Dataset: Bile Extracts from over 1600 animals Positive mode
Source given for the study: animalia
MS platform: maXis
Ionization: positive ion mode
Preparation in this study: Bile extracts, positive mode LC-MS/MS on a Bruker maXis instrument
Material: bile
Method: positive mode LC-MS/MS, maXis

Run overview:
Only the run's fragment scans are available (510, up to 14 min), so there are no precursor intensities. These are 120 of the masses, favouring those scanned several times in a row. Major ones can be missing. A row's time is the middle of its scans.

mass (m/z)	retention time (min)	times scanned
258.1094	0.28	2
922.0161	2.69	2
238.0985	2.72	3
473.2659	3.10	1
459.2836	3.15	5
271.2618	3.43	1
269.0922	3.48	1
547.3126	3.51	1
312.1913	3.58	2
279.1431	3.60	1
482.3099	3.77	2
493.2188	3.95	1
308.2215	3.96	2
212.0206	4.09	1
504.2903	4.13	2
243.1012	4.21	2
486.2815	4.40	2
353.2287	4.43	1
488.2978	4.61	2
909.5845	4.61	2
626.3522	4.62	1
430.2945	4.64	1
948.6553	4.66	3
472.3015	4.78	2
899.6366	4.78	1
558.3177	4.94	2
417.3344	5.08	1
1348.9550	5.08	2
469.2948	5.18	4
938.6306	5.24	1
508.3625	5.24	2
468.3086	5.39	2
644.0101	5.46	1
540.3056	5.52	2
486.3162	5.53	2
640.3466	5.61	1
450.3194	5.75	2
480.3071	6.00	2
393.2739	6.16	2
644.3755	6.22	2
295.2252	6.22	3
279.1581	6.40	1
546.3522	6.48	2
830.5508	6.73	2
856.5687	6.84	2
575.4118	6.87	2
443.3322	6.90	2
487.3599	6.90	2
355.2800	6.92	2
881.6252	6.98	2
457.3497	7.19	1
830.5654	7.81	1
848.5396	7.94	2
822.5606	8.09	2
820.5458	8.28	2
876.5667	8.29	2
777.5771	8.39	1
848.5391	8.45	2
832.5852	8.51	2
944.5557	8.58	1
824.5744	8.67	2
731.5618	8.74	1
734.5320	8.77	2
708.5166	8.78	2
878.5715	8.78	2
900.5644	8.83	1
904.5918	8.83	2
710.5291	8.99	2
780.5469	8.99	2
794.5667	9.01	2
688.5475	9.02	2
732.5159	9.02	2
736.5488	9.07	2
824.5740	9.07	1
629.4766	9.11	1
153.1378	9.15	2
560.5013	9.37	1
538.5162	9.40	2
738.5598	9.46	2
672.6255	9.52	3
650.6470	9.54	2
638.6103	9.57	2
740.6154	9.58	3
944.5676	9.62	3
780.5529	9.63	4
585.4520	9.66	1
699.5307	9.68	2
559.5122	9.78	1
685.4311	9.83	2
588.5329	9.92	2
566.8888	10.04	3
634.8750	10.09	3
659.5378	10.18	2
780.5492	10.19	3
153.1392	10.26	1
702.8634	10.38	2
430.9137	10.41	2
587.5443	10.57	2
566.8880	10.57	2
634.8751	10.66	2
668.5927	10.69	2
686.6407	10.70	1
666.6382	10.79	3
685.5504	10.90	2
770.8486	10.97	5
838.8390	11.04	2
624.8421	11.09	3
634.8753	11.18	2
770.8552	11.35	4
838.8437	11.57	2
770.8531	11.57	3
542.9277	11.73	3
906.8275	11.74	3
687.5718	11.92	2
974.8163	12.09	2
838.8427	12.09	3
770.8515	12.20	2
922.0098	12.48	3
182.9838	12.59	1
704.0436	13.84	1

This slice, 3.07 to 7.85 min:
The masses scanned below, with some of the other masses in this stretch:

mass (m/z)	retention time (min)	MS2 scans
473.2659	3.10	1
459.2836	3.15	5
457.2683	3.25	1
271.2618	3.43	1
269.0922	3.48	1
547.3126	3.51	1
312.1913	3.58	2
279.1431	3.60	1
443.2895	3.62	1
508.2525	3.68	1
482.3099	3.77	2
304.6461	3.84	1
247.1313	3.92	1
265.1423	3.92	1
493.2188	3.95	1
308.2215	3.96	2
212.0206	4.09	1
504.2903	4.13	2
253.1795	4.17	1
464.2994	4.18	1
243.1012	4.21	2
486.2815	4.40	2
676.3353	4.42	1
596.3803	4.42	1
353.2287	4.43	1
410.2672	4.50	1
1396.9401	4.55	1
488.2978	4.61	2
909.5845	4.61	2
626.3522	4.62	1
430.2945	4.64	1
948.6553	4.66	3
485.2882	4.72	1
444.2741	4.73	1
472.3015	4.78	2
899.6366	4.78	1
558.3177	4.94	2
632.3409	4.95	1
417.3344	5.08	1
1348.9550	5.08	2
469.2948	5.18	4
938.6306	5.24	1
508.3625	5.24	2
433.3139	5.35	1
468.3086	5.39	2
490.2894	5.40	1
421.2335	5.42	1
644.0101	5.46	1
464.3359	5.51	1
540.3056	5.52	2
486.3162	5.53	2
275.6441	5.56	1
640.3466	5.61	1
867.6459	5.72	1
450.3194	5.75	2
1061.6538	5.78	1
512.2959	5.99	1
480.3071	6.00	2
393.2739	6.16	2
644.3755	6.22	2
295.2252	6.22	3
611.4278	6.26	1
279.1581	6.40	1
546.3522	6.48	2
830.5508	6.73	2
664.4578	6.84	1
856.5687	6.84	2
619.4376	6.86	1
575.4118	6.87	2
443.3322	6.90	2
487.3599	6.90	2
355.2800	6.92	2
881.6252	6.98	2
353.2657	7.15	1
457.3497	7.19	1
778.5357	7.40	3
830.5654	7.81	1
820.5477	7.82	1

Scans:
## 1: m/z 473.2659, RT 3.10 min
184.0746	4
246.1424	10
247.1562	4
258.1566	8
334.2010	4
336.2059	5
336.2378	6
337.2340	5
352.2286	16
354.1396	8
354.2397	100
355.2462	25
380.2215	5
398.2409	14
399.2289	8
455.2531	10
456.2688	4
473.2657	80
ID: Formula candidates: C23H41N2O6S+ 0.29.

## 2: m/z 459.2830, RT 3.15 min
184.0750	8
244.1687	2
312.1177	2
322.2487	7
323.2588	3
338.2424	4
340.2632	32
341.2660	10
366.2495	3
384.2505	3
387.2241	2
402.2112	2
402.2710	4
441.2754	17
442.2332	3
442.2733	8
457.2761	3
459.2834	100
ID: Losses from the precursor: H2O to 441.2754, C2H5NO2 to 384.2505. Formula candidates: C26H39N2O5+ 0.67. The first would be C26H38N2O5 as [M+H]+. Assuming C26H39N2O5+: fragment formulas: 441.2754 C26H37N2O4+, 387.2241 C22H31N2O4+, 384.2505 C24H34NO3+, 340.2632 C23H34NO+, 323.2588 C20H35O3+, 244.1687 C16H22NO+.

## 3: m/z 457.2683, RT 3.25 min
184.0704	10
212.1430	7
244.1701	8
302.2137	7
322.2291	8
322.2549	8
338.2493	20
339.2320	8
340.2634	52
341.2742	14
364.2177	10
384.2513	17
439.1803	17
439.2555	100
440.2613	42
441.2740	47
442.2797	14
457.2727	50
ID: Tentative composition C26H37N2O5+.
Peaks: 457.2727 = precursor | 439.2555 = C26H35N2O4+ (H2O lost) | 384.2513 = C24H34NO3+ (C2H3NO2 lost) | 340.2634 = C23H34NO+ (C3H3NO4 lost) | 339.2320 = C23H31O2+ (C3H6N2O3 lost) | 338.2493 = C23H32NO+ (C3H5NO4 lost) | 244.1701 = C16H22NO+ | 212.1430 = C15H18N+

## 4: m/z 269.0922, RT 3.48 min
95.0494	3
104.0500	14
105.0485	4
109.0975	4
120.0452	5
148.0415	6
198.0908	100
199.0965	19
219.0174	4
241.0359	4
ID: Tentatively 5-(4-Hydroxyphenyl)-5-phenylhydantoin, O=C1NC(=O)C(c2ccccc2)(c2ccc(O)cc2)N1 or a related isomer (C15H12N2O3, [M+H]+). This scan alone may not settle the call.
Possible structures for C15H12N2O3 [M+H]+ (probability): 0.26 5-(4-Hydroxyphenyl)-5-phenylhydantoin, O=C1NC(=O)C(c2ccccc2)(c2ccc(O)cc2)N1 | 0.25 3'-HPPH, O=C1NC(=O)C(c2ccccc2)(c2cccc(O)c2)N1 | 0.05 5-(2-hydroxyphenyl)-5-phenylimidazolidine-2,4-dione, O=C1NC(=O)C(c2ccccc2)(c2ccccc2O)N1 | 0.44 other
Peaks: 198.0908 = C13H12NO+ (C2HNO2 lost) | 120.0452 = C7H6NO+ (C8H7NO2 lost) | 104.0500 = C7H6N+ (C8H7NO3 lost)

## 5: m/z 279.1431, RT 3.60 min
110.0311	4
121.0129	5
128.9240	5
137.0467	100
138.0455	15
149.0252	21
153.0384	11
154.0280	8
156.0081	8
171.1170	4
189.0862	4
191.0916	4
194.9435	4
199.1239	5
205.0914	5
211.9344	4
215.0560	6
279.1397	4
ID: Formula candidates: C13H19N4O3+ 0.09.

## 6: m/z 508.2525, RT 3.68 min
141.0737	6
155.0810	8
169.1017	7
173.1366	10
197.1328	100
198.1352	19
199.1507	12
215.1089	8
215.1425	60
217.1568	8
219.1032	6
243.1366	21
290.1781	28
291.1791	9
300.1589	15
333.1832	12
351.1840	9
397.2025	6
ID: Small ions: 169.1017 C13H13+.

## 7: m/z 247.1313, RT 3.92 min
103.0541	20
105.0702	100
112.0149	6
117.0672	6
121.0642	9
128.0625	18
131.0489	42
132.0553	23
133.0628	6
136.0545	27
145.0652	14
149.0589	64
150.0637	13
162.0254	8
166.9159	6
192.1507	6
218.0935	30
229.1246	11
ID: C15H19O3+; most likely C15H18O3 as [M+H]+. No structure assigned.
Peaks: 218.0935 = C13H14O3+• | 149.0589 = C9H9O2+ (C6H10O lost) | 145.0652 = C10H9O+ (C5H10O2 lost) | 131.0489 = C9H7O+ (C6H12O2 lost) | 128.0625 = C10H8+• | 121.0642 = C8H9O+ (C7H10O2 lost) | 105.0702 = C8H9+ (C7H10O3 lost) | 103.0541 = C8H7+ (C7H12O3 lost)

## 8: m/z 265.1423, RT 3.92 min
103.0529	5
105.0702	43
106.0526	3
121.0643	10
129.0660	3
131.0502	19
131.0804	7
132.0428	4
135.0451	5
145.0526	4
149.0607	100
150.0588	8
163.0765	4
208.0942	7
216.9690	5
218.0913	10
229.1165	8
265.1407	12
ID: Tentative composition C15H21O4+. Another ion of the same compound would help confirm this.

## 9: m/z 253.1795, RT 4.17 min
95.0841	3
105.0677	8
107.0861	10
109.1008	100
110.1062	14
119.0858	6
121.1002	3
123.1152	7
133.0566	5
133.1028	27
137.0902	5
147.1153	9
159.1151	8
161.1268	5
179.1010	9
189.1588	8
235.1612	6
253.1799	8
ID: The ion is C15H25O3+.
Peaks: 253.1799 = precursor | 147.1153 = C11H15+ (C4H10O3 lost) | 119.0858 = C9H11+ (C6H14O3 lost) | 109.1008 = C8H13+ (C7H12O3 lost) | 107.0861 = C8H11+ (C7H14O3 lost)

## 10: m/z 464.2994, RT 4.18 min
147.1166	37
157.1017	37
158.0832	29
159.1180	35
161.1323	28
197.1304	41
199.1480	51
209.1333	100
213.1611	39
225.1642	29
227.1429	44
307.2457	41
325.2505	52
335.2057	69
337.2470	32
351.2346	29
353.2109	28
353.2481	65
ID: C26H42NO6+; most likely C26H41NO6 as [M+H]+. No structure assigned.
Peaks: 353.2481 = C24H33O2+ | 353.2109 = C23H29O3+ | 335.2057 = C19H29NO4+• | 325.2505 = C23H33O+ (C3H9NO5 lost) | 307.2457 = C16H35O5+ (C10H7NO lost) | 227.1429 = C16H19O+ | 225.1642 = C17H21+ | 209.1333 = C16H17+ | 199.1480 = C15H19+ | 161.1323 = C12H17+ | 157.1017 = C12H13+ | 147.1166 = C11H15+

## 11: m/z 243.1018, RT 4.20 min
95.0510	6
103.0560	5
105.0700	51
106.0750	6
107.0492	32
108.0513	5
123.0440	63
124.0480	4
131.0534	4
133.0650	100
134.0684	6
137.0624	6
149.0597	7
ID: C15H15O3+; most likely C15H14O3 as [M+H]+. No structure assigned. Likely class: Isoflavonoids.
Peaks: 149.0597 = C9H9O2+ (C6H6O lost) | 133.0650 = C9H9O+ (C6H6O2 lost) | 123.0440 = C7H7O2+ (C8H8O lost) | 107.0492 = C7H7O+ (C8H8O2 lost) | 105.0700 = C8H9+ (C7H6O3 lost)

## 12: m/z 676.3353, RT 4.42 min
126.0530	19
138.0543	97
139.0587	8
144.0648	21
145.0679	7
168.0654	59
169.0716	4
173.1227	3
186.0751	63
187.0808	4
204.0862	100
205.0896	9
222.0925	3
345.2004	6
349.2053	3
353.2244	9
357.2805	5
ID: Tentative composition C32H54NO12S+.
Peaks: 353.2244 = C27H29+ | 204.0862 = C8H14NO5+ | 186.0751 = C8H12NO4+ | 168.0654 = C8H10NO3+ | 144.0648 = C6H10NO3+ | 138.0543 = C7H8NO2+

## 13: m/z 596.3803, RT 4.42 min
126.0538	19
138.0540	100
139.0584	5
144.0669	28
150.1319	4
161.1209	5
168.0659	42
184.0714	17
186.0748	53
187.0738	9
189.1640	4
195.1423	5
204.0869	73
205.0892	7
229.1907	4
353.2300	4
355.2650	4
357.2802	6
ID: Tentatively CC(=O)NC1C(OC2CC3C4CCC(C(C)CCC(=O)O)C4(C)CCC3C3(C)CCC(O)CC23)OC(CO)C(O)C1O or a related isomer (C32H53NO9, [M+H]+).
Possible structures for C32H53NO9 [M+H]+ (probability): 0.11 CC(=O)NC1C(OC2CC3C4CCC(C(C)CCC(=O)O)C4(C)CCC3C3(C)CCC(O)CC23)OC(CO)C(O)C1O | 0.08 CC(=O)NC1C(OC2CCC3(C)C(C2)CC(O)C2C3CCC3(C)C(C(C)CCC(=O)O)CCC23)OC(CO)C(O)C1O | 0.05 CC(=O)NC1C(OC2CC3CC(O)CCC3(C)C3CCC4(C)C(C(C)CCC(=O)O)CCC4C23)OC(CO)C(O)C1O | 0.05 CC(=O)NC1C(OC2CCC3(C)C(CCC4C3CC(O)C3(C)C(C(C)CCC(=O)O)CCC43)C2)OC(CO)C(O)C1O | 0.04 CC(=O)NC1C(OC2CCC3(C)C(C2)C(O)CC2C4CCC(C(C)CCC(=O)O)C4(C)CCC23)OC(CO)C(O)C1O | 0.67 other
Peaks: 357.2802 = C24H37O2+ | 355.2650 = C24H35O2+ | 204.0869 = C8H14NO5+ | 189.1640 = C14H21+ | 187.0738 = C12H11O2+ | 186.0748 = C8H12NO4+ | 168.0659 = C8H10NO3+ | 138.0540 = C7H8NO2+ | 126.0538 = C6H8NO2+

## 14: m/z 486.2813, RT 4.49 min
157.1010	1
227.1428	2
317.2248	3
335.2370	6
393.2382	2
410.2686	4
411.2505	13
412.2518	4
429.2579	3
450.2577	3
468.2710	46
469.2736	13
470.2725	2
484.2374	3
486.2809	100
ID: C26H41NNaO6+; most likely C26H41NO6 as [M+Na]+. No structure assigned.
Possible structures for C26H41NO6 [M+Na]+ (probability): 0.36 7-oxo-glycodeoxycholate, CC(CCC(=O)NCC(=O)O)C1CCC2C3C(=O)CC4CC(O)CCC4(C)C3CC(O)C12C | 0.64 other
Peaks: 486.2809 = precursor | 468.2710 = C26H39NNaO5+ (H2O lost) | 429.2579 = C24H38NaO5+ (C2H3NO lost) | 411.2505 = C24H36NaO4+ (C2H5NO2 lost) | 393.2382 = C24H34NaO3+ (C2H7NO3 lost) | 335.2370 = C24H31O+

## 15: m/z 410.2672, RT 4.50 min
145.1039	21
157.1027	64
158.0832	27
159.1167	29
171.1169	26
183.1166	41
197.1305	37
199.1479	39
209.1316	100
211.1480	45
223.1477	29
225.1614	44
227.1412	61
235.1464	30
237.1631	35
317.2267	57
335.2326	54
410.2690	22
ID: Tentative composition C26H36NO3+. May be an in-source fragment.
Peaks: 410.2690 = precursor | 317.2267 = C24H29+ (C2H7NO3 lost) | 237.1631 = C18H21+ (C8H15NO3 lost) | 235.1464 = C18H19+ (C8H17NO3 lost) | 227.1412 = C16H19O+ (C10H17NO2 lost) | 223.1477 = C17H19+ (C9H17NO3 lost) | 211.1480 = C16H19+ (C10H17NO3 lost) | 209.1316 = C16H17+ | 199.1479 = C15H19+ | 197.1305 = C15H17+ | 183.1166 = C14H15+ | 171.1169 = C13H15+ | 159.1167 = C12H15+

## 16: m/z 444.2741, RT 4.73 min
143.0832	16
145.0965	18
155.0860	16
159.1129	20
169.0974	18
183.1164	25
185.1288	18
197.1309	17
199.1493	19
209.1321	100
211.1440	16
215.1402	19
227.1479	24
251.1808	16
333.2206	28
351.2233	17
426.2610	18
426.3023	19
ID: Tentative composition C26H38NO5+.

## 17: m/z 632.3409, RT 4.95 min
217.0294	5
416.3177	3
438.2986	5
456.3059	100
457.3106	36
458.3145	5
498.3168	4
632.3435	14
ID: Tentatively CC(CCC(=O)NCC(=O)O)C1CCC2C3CCC4CC(OC5OC(C(=O)O)C(O)C(O)C5O)CCC4(C)C3CCC12C or a related isomer (C32H51NO10, [M+Na]+).
Possible structures for C32H51NO10 [M+Na]+ (probability): 0.40 CC(CCC(=O)NCC(=O)O)C1CCC2C3CCC4CC(OC5OC(C(=O)O)C(O)C(O)C5O)CCC4(C)C3CCC12C | 0.60 other
Peaks: 632.3435 = precursor | 456.3059 = C26H43NNaO4+ (C6H8O6 lost)

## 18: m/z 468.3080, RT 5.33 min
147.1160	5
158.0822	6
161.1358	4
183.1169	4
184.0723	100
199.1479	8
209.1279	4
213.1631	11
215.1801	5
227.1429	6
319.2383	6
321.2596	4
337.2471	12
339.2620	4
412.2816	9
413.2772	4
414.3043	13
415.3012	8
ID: Tentative composition C22H47NO7P+.
Peaks: 412.2816 = C19H43NO6P+ (C3H4O lost) | 337.2471 = C17H38O4P+ (C5H9NO3 lost) | 319.2383 = C17H36O3P+ (C5H11NO4 lost) | 227.1429 = C16H19O+ | 215.1801 = C16H23+ | 213.1631 = C16H21+ | 199.1479 = C15H19+ | 183.1169 = C14H15+ | 147.1160 = C11H15+

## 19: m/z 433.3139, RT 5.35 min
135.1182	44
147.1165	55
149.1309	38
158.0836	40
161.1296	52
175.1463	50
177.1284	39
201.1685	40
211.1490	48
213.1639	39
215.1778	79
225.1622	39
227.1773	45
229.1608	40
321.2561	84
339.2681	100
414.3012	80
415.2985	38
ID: Small ions: 147.1165 C11H15+.

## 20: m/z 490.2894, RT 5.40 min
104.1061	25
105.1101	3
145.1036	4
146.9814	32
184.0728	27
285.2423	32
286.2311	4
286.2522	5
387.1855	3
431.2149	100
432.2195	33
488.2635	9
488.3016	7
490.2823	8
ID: Tentatively the lipid LPC 14:0 (C22H46NO7P, [M+Na]+).
Peaks: 431.2149 = C19H37NaO7P+ (C3H9N lost) | 286.2522 = C20H32N+ | 285.2423 = C17H33O3+ | 146.9814 = C2H5NaO4P+ | 104.1061 = C5H14NO+

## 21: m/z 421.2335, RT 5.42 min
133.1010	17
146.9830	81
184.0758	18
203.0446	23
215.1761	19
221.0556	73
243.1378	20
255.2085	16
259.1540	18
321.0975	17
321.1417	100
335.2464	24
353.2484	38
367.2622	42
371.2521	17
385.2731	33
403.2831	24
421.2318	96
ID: Tentatively Tri(butoxyethyl)phosphate, CCCCOCCOP(=O)(OCCOCCCC)OCCOCCCC (C18H39O7P, [M+Na]+).

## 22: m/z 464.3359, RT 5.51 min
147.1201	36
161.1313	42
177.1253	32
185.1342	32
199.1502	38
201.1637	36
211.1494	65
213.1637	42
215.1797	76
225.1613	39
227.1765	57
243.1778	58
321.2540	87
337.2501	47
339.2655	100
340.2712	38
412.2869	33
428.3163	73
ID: The ion is C27H46NO5+. This scan alone may not settle the call.

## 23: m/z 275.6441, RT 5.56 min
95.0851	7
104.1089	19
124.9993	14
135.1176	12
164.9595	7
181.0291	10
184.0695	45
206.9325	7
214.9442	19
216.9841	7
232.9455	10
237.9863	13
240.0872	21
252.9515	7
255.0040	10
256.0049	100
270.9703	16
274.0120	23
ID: Not annotated.

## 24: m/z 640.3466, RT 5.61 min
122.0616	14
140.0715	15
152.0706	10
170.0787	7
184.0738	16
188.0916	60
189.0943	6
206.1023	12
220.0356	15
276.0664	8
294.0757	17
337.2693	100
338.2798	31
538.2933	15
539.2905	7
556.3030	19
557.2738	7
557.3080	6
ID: C29H55NO12P+; most likely C29H54NO12P as [M+H]+. No structure assigned.
Possible structures for C29H54NO12P [M+H]+ (probability): 0.44 CCCCCC=CCC=CCCCCCCCC(=O)OCC(O)COP(=O)(O)OCCNCC1(O)OCC(O)C(O)C1O | 0.27 CCCCCC=CCC=CCCCCCCCC(=O)OC(CO)COP(=O)(O)OCCNCC1(O)OCC(O)C(O)C1O | 0.06 Hexosyl LPE 18:2, CCCCCC=CCC=CCCCCCCCC(=O)OC(CO)COP(=O)(O)OCCNC1OC(CO)C(O)C(O)C1O | 0.23 other
Peaks: 556.3030 = C28H47NO8P+ | 338.2798 = C17H41NO3P+ | 294.0757 = C17H12NO4+ | 276.0664 = C17H10NO3+ | 220.0356 = C7H11NO5P+ | 206.1023 = C8H16NO5+ | 188.0916 = C8H14NO4+ | 152.0706 = C8H10NO2+ | 140.0715 = C7H10NO2+

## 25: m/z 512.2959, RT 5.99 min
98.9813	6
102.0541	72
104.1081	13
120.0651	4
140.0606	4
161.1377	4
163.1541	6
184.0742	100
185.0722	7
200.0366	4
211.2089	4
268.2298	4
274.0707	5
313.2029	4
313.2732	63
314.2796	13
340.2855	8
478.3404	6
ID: Small ions: 163.1541 C6H19N4O+, 102.0541 C4H8NO2+. Formula candidates: C23H47NO9P+ 0.33.

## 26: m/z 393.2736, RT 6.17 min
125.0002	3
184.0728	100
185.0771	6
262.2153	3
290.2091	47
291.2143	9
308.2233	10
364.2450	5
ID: Formula candidates: C22H37N2O4+ 0.59. The first would be C22H36N2O4 as [M+H]+. Assuming C22H37N2O4+: peaks explained: 364.2450 C21H34NO4+, 290.2091 C18H28NO2+.

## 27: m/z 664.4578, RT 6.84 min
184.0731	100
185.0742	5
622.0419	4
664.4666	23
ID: C34H67NO9P+; most likely C34H66NO9P as [M+H]+. No structure assigned. Likely class: Glycerophospholipids.

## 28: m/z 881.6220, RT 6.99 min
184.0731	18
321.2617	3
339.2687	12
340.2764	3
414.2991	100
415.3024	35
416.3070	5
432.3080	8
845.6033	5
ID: C52H85N2O9+; most likely C52H84N2O9 as [M+H]+. No structure assigned.
Possible structures for C52H84N2O9 [M+H]+ (probability): 0.60 CC(CCC(=O)NCC(=O)OC1CCC2(C)C(C1)CC(O)C1C2CCC2(C)C(C(C)CCC(=O)NCC(=O)O)CCC12)C1CCC2C3C(O)CC4CC(O)CCC4(C)C3CCC12C | 0.10 CC(CCC(=O)NCC(=O)O)C1CCC2C3C(O)CC4CC(OC(=O)CNC(=O)CCC(C)C5CCC6C7CCC8CC(O)CCC8(C)C7CC(O)C56C)CCC4(C)C3CCC12C | 0.03 CC(CCC(=O)NCC(=O)OC1CCC2(C)C(CCC3C2CC(O)C2(C)C(C(C)CCC(=O)NCC(=O)O)CCC32)C1)C1CCC2C3CCC4CC(O)CCC4(C)C3CC(O)C12C | 0.27 other
Peaks: 845.6033 = C52H81N2O7+ (2 H2O lost) | 432.3080 = C26H42NO4+ | 414.2991 = C26H40NO3+ | 339.2687 = C24H35O+

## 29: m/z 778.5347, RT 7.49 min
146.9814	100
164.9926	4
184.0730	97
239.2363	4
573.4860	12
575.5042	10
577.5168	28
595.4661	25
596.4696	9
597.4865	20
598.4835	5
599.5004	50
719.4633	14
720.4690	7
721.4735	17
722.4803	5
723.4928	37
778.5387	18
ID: Tentative composition C42H78NNaO8P+.
Peaks: 778.5387 = precursor | 721.4735 = C39H71NaO8P+ (C3H7N lost) | 719.4633 = C39H69NaO8P+ (C3H9N lost) | 575.5042 = C37H67O4+ | 164.9926 = C2H7NaO5P+ | 146.9814 = C2H5NaO4P+

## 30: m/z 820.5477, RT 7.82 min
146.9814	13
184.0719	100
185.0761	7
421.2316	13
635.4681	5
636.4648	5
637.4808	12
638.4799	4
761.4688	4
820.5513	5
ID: Tentative composition C44H80NNaO9P+. Likely class: Glycerophospholipids. This scan alone may not settle the call.
Peaks: 820.5513 = precursor | 146.9814 = C2H5NaO4P+

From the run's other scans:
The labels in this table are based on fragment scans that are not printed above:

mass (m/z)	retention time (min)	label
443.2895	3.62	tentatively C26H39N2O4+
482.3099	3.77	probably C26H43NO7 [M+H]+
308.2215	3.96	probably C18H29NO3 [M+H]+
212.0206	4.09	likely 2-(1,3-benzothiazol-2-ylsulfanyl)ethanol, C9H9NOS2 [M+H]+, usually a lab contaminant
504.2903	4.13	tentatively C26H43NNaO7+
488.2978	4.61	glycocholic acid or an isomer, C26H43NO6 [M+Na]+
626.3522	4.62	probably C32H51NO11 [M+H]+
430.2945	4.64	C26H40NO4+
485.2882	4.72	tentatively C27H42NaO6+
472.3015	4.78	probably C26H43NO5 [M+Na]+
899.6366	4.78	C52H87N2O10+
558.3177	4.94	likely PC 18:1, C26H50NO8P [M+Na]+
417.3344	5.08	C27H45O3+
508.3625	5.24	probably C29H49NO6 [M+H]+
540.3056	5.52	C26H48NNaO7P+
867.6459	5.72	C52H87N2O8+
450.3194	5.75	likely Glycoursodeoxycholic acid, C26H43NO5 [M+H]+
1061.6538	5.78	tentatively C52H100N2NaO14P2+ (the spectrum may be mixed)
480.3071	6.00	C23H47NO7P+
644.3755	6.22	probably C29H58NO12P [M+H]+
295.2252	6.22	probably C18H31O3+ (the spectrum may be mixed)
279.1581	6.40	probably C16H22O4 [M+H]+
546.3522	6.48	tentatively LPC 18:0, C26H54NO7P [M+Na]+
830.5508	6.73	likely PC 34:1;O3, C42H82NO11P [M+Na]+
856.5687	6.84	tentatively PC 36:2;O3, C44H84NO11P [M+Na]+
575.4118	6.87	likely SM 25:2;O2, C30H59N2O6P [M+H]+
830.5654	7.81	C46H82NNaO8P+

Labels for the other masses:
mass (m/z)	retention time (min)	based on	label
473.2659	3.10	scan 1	unknown
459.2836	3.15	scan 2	unknown
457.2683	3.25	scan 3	tentatively C26H37N2O5+
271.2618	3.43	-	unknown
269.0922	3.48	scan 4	tentatively 5-(4-Hydroxyphenyl)-5-phenylhydantoin or an isomer, C15H12N2O3 [M+H]+
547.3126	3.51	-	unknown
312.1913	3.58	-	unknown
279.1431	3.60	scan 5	unknown
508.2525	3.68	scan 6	unknown
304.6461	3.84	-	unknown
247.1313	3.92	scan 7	probably C15H18O3 [M+H]+
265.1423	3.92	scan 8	tentatively C15H21O4+
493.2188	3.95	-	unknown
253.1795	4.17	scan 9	C15H25O3+
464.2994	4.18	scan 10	probably C26H41NO6 [M+H]+
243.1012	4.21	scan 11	probably C15H14O3 [M+H]+
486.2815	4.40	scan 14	probably C26H41NO6 [M+Na]+
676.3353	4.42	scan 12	tentatively C32H54NO12S+
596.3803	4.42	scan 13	tentatively CC(=O)NC1C(OC2CC3C4CCC(C(C)CCC(=O)O)C4(C)CCC3C3(C)CCC(O)CC23)OC(CO)C(O)C1O or an isomer, C32H53NO9 [M+H]+
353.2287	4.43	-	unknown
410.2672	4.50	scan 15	tentatively C26H36NO3+
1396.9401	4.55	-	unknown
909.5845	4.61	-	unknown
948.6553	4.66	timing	probably [2M+NH4]+ of the molecule that gives 488.2978 (glycocholic acid or an isomer)
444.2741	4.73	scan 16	tentatively C26H38NO5+
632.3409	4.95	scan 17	tentatively CC(CCC(=O)NCC(=O)O)C1CCC2C3CCC4CC(OC5OC(C(=O)O)C(O)C(O)C5O)CCC4(C)C3CCC12C or an isomer, C32H51NO10 [M+Na]+
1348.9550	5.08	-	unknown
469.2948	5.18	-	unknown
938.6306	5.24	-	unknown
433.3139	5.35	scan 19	unknown
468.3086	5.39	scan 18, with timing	probably [M+H]+ of the molecule that gives 490.2894 (tentatively LPC 14:0)
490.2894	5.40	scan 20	tentatively LPC 14:0, C22H46NO7P [M+Na]+
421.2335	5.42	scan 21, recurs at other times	tentatively Tri(butoxyethyl)phosphate, C18H39O7P [M+Na]+, usually a lab contaminant (perhaps background, or a peak's tail)
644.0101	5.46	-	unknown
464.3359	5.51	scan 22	probably C27H46NO5+
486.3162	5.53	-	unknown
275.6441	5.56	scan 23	unknown
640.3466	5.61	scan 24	probably C29H54NO12P [M+H]+
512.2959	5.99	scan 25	unknown
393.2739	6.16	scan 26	unknown
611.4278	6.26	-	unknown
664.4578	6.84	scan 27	probably C34H66NO9P [M+H]+
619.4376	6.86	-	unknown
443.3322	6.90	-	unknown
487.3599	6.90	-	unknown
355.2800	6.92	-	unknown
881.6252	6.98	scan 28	probably C52H84N2O9 [M+H]+
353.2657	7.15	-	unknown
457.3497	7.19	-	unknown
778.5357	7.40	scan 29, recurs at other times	tentatively C42H78NNaO8P+ (perhaps background, or a peak's tail)
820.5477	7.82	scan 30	tentatively C44H80NNaO9P+

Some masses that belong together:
- At 4.61 min, 2 masses probably come from one molecule, glycocholic acid or an isomer (C26H43NO6): 488.2978 [M+Na]+ and 948.6553 [2M+NH4]+.
- At 5.40 min, 2 masses probably come from one molecule, tentatively LPC 14:0 (C22H46NO7P): 490.2894 [M+Na]+ and 468.3086 [M+H]+.